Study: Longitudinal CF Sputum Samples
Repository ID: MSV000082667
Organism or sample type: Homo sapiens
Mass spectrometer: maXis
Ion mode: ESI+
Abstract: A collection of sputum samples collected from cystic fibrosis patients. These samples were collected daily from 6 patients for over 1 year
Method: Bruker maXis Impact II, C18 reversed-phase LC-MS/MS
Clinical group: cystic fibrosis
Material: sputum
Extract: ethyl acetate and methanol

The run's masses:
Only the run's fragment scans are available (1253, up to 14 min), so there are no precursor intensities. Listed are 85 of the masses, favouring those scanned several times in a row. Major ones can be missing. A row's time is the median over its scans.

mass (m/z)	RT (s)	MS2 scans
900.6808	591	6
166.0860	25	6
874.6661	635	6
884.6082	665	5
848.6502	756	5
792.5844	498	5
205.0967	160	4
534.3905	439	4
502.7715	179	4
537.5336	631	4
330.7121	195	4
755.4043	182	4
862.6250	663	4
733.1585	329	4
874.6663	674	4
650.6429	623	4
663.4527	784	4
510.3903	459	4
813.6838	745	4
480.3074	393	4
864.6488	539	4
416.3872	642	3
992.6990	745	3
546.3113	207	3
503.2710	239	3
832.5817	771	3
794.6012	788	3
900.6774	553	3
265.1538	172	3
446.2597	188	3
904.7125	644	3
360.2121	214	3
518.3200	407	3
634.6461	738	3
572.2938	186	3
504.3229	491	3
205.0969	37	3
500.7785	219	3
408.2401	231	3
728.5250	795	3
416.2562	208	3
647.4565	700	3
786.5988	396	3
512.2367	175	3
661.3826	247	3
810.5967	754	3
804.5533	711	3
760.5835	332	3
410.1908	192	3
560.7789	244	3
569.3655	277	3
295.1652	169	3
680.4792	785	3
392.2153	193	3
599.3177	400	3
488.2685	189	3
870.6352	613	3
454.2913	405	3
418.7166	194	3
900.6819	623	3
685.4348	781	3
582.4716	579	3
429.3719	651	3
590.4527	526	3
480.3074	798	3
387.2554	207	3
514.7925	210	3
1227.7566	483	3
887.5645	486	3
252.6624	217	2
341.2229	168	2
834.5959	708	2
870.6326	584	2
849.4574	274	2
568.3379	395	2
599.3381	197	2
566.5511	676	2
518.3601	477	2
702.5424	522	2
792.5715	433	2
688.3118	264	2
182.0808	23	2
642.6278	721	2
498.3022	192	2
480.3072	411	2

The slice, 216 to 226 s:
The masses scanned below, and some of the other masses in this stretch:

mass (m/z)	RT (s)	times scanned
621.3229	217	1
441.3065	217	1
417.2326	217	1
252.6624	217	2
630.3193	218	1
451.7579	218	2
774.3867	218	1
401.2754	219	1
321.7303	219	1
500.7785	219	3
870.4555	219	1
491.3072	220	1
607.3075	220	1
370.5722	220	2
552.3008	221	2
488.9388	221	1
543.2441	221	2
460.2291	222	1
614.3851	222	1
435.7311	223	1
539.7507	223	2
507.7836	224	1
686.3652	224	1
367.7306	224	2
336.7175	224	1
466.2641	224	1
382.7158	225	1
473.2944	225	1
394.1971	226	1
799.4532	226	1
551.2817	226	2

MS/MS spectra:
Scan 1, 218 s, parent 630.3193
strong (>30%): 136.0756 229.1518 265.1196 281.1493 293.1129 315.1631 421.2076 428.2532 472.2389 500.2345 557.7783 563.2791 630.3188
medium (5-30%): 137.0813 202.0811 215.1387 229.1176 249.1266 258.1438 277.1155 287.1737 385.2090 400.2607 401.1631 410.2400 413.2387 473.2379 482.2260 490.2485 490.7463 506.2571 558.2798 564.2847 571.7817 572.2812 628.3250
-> By mass alone: 136.0756 C8H10NO+. No formula scored well. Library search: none.

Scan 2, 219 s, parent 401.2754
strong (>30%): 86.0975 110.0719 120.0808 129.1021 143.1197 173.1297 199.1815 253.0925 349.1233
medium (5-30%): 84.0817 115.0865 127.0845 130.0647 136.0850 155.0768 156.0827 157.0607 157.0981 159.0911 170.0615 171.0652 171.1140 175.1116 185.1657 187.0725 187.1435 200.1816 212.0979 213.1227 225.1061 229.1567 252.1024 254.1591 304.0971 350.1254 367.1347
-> Ion formula probably C19H37N4O5+.

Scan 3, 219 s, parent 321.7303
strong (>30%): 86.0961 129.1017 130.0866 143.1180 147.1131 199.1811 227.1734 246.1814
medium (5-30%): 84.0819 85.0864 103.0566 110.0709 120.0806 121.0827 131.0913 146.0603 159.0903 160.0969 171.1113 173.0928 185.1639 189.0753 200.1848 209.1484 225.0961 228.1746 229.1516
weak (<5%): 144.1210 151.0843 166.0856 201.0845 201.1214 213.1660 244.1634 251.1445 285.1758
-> By mass alone: 120.0806 C8H10N+, 110.0709 C5H8N3+, 86.0961 C5H12N+. No formula scored well. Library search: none.

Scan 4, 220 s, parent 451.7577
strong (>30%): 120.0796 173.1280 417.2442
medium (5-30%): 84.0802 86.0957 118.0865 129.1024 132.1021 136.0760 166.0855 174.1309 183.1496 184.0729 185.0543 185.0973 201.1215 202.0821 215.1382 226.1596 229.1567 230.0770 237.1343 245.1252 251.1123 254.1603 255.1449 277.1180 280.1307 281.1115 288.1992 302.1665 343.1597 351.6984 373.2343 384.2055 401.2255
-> By mass alone: 136.0760 C8H10NO+, 132.1021 C6H14NO2+, 129.1024 C6H13N2O+, 118.0865 C5H12NO2+, 86.0957 C5H12N+, 84.0802 C5H10N+. No formula scored well. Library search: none.

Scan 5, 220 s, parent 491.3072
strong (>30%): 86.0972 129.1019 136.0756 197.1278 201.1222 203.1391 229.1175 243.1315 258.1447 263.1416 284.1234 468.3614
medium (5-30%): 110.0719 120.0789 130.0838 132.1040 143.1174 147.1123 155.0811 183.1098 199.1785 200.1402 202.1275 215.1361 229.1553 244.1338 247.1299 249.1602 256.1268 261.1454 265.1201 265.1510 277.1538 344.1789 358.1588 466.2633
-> Ion formula probably C22H43N4O8+. Another ion of the same compound would help confirm this.
Peak formulas, by exact mass:
- 86.0972 C5H12N+
- 110.0719 C5H8N3+
- 129.1019 C6H13N2O+
- 136.0756 C8H10NO+
- 143.1174 C7H15N2O+
- 147.1123 C6H15N2O2+
- 155.0811 C7H11N2O2+
- 197.1278 C10H17N2O2+
- 201.1222 C9H17N2O3+
- 203.1391 C9H19N2O3+
- 229.1175 C10H17N2O4+
- 229.1553 C11H21N2O3+
- 247.1299 C13H17N3O2+•
- 249.1602 C14H21N2O2+
- 258.1447 C11H20N3O4+
- 261.1454 C14H19N3O2+•
- 263.1416 C19H19O+
- 265.1201 C16H15N3O+•
- 265.1510 C9H21N4O5+

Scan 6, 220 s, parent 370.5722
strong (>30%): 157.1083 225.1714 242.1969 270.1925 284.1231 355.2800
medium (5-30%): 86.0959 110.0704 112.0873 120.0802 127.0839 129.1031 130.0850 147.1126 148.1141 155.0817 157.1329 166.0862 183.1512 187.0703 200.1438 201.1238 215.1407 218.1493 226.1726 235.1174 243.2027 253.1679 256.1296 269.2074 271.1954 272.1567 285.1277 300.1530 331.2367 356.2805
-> By mass alone: 147.1126 C6H15N2O2+, 120.0802 C8H10N+, 110.0704 C5H8N3+, 86.0959 C5H12N+. No formula scored well. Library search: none.

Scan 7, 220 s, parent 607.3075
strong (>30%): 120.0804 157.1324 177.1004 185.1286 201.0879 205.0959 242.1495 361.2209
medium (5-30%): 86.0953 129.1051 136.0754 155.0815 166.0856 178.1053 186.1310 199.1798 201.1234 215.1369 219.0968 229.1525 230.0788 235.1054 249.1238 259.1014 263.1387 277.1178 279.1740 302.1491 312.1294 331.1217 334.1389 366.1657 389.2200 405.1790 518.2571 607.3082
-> C28H43N6O9+; most likely C28H42N6O9 as [M+H]+. No structure assigned.
Peak formulas, by exact mass:
- 86.0953 C5H12N+
- 120.0804 C8H10N+
- 136.0754 C8H10NO+
- 155.0815 C7H11N2O2+
- 157.1324 C8H17N2O+
- 166.0856 C9H12NO2+
- 177.1004 C8H11N5+•
- 185.1286 C9H17N2O2+
- 199.1798 C11H23N2O+
- 201.0879 C9H9N6+
- 201.1234 C9H17N2O3+
- 205.0959 C11H13N2O2+
- 219.0968 C8H15N2O5+
- 242.1495 C11H20N3O3+
- 249.1238 C13H17N2O3+
- 259.1014 C8H19O9+
- 263.1387 C14H19N2O3+
- 279.1740 C20H23O+
- 302.1491 C16H20N3O3+
- 334.1389 C16H20N3O5+
- 361.2209 C18H33O7+
- 366.1657 C17H24N3O6+
- 389.2200 C25H29N2O2+
- 405.1790 C21H27NO7+•
- 607.3082 C28H43N6O9+ (precursor)
Chance of each structure for C28H42N6O9 [M+H]+:
- CC(C)CC(NC(=O)C(C)N)C(=O)NCC(=O)NC(Cc1ccccc1)C(=O)NC(CCC(=O)O)C(=O)NC(C)C(=O)O (in silico), p=11%
- other, p=89%

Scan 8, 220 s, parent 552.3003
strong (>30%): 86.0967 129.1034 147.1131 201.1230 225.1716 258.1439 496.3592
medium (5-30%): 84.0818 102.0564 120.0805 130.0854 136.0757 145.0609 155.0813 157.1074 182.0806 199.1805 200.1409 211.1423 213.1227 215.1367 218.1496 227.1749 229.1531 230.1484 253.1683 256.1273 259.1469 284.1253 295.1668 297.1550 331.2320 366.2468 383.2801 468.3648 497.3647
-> Ion formula probably C26H42N5O8+.
Peak formulas, by exact mass:
- 86.0967 C5H12N+
- 120.0805 C8H10N+
- 130.0854 C6H12NO2+
- 136.0757 C8H10NO+
- 145.0609 C5H9N2O3+
- 147.1131 C6H15N2O2+
- 155.0813 C7H11N2O2+
- 157.1074 C6H13N4O+
- 182.0806 C9H12NO3+
- 199.1805 C11H23N2O+
- 201.1230 C9H17N2O3+
- 211.1423 C9H17N5O+•
- 213.1227 C10H17N2O3+
- 218.1496 C9H20N3O3+
- 227.1749 C12H23N2O2+
- 230.1484 C10H20N3O3+
- 253.1683 C17H21N2+
- 258.1439 C11H20N3O4+
- 295.1668 C18H21N3O+•
- 331.2320 C15H31N4O4+

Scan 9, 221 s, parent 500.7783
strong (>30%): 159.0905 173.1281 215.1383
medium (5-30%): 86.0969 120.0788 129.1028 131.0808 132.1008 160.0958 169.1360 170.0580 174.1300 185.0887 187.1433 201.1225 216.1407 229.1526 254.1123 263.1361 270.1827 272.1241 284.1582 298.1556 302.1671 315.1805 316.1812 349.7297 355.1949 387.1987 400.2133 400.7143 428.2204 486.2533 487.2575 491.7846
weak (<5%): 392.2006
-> By mass alone: 131.0808 C5H11N2O2+, 129.1028 C6H13N2O+, 86.0969 C5H12N+. No formula scored well. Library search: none.

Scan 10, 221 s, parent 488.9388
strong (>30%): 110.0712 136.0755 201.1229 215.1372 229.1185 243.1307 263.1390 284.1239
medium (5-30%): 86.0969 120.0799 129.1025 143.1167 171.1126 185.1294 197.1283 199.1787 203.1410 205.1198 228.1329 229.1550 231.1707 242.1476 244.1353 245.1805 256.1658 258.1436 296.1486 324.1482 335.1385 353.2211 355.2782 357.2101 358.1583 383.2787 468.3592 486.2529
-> By mass alone: 171.1126 C8H15N2O2+, 136.0755 C8H10NO+, 129.1025 C6H13N2O+, 120.0799 C8H10N+, 86.0969 C5H12N+. No formula scored well. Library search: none.

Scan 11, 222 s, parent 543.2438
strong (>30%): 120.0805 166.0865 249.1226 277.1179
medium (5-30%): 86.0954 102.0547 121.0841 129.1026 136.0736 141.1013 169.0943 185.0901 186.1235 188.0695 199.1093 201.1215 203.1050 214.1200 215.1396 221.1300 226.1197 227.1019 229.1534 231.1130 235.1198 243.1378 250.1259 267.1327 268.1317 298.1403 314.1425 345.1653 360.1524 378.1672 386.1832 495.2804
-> C27H35N4O8+; most likely C27H34N4O8 as [M+H]+. No structure assigned.
Peak formulas, by exact mass:
- 86.0954 C5H12N+
- 102.0547 C4H8NO2+
- 120.0805 C8H10N+
- 129.1026 C6H13N2O+
- 141.1013 C7H13N2O+
- 166.0865 C9H12NO2+
- 186.1235 C8H16N3O2+
- 188.0695 C11H10NO2+
- 203.1050 C11H13N3O+•
- 215.1396 C10H19N2O3+
- 227.1019 C10H15N2O4+
- 229.1534 C11H21N2O3+
- 231.1130 C13H15N2O2+
- 243.1378 C16H19O2+
- 249.1226 C13H17N2O3+
- 267.1327 C13H19N2O4+
- 277.1179 C14H17N2O4+
- 298.1403 C13H20N3O5+
- 345.1653 C15H25N2O7+ (loss of C12H10N2O)
- 360.1524 C15H24N2O8+•
Chance of each structure for C27H34N4O8 [M+H]+:
- CC(O)C(NC(=O)C(CCC(=O)O)NC(=O)C(N)Cc1ccccc1)C(=O)NC(Cc1ccccc1)C(=O)O (in silico), p=13%
- other, p=87%

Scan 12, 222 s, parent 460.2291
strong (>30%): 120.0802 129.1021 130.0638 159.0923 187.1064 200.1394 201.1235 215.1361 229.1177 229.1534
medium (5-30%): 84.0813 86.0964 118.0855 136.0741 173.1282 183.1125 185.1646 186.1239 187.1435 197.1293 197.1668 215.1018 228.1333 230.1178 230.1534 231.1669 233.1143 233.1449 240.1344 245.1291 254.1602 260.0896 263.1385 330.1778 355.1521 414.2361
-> By mass alone: 173.1282 C8H17N2O2+, 129.1021 C6H13N2O+, 120.0802 C8H10N+, 118.0855 C5H12NO2+, 86.0964 C5H12N+, 84.0813 C5H10N+. No formula scored well. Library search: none.

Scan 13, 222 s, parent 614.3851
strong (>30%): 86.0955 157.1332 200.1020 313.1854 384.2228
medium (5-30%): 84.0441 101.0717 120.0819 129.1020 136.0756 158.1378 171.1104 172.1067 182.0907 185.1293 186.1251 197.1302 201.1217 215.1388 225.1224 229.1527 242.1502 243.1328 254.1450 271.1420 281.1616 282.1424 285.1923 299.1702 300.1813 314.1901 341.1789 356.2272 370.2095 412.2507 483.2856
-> Tentatively CCC(C)C(NC(=O)C(NC(=O)C(C)NC(=O)C(C)N)C(C)C)C(=O)NC(CCC(N)=O)C(=O)NC(CC(C)C)C(=O)O or a related isomer (C28H51N7O8, [M+H]+). Class: Carboxylic acids and derivatives.
Peak formulas, by exact mass:
- 84.0441 C4H6NO+
- 86.0955 C5H12N+
- 101.0717 C4H9N2O+
- 129.1020 C6H13N2O+
- 136.0756 C8H10NO+
- 157.1332 C8H17N2O+
- 182.0907 C6H10N6O+•
- 200.1020 C8H14N3O3+
- 215.1388 C10H19N2O3+
- 225.1224 C11H17N2O3+
- 242.1502 C11H20N3O3+
- 243.1328 C11H19N2O4+
- 254.1450 C7H20N5O5+
- 285.1923 C13H25N4O3+
- 384.2228 C17H30N5O5+
- 412.2507 C14H34N7O7+
- 483.2856 C26H37N5O4+•

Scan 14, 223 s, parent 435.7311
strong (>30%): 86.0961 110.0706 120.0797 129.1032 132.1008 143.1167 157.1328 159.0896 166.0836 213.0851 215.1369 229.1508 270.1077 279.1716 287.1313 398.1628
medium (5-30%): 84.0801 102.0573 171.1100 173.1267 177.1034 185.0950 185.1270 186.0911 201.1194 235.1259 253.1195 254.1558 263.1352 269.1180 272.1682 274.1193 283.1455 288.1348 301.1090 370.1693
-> By mass alone: 110.0706 C5H8N3+, 86.0961 C5H12N+, 84.0801 C5H10N+. No formula scored well. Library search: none.

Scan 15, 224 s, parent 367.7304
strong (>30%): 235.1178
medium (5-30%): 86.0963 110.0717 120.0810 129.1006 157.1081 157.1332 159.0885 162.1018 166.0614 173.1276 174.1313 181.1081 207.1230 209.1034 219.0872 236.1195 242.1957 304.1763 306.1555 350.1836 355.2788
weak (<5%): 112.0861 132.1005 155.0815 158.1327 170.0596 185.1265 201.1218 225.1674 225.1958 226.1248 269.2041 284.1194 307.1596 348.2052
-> By mass alone: 162.1018 C9H12N3+, 157.1081 C6H13N4O+, 120.0810 C8H10N+, 86.0963 C5H12N+. No formula scored well. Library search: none.

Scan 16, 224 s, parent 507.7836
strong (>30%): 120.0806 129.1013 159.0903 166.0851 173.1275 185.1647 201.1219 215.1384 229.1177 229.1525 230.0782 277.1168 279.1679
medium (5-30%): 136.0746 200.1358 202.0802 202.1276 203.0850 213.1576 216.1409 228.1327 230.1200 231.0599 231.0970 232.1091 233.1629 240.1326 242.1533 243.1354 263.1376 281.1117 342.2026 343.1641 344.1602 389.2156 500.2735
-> By mass alone: 120.0806 C8H10N+. No formula scored well. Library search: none.

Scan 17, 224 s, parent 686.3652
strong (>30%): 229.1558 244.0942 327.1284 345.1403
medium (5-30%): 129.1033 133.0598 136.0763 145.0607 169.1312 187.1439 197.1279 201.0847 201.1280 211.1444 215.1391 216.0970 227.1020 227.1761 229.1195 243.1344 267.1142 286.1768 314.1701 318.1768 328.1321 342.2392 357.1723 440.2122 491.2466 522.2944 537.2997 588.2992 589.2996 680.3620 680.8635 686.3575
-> By mass alone: 145.0607 C5H9N2O3+. No formula scored well. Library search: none.

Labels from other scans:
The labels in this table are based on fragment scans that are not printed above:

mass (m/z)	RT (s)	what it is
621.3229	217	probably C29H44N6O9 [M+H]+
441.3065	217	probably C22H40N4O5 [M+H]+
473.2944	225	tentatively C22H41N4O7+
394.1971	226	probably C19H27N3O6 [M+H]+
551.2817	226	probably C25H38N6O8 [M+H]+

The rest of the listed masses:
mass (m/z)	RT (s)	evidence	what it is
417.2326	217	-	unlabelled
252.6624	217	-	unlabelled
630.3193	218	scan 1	unlabelled
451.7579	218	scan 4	unlabelled
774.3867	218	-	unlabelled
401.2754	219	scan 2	tentatively C19H37N4O5+
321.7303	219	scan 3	unlabelled
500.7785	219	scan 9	unlabelled
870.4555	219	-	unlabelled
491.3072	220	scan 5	tentatively C22H43N4O8+
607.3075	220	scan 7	probably C28H42N6O9 [M+H]+
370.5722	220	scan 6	unlabelled
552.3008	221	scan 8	tentatively C26H42N5O8+
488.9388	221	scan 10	unlabelled
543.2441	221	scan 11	probably C27H34N4O8 [M+H]+
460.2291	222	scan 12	unlabelled
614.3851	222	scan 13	tentatively CCC(C)C(NC(=O)C(NC(=O)C(C)NC(=O)C(C)N)C(C)C)C(=O)NC(CCC(N)=O)C(=O)NC(CC(C)C)C(=O)O or an isomer, C28H51N7O8 [M+H]+
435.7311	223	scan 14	unlabelled
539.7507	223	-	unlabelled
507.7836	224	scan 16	unlabelled
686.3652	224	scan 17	unlabelled
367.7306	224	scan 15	unlabelled
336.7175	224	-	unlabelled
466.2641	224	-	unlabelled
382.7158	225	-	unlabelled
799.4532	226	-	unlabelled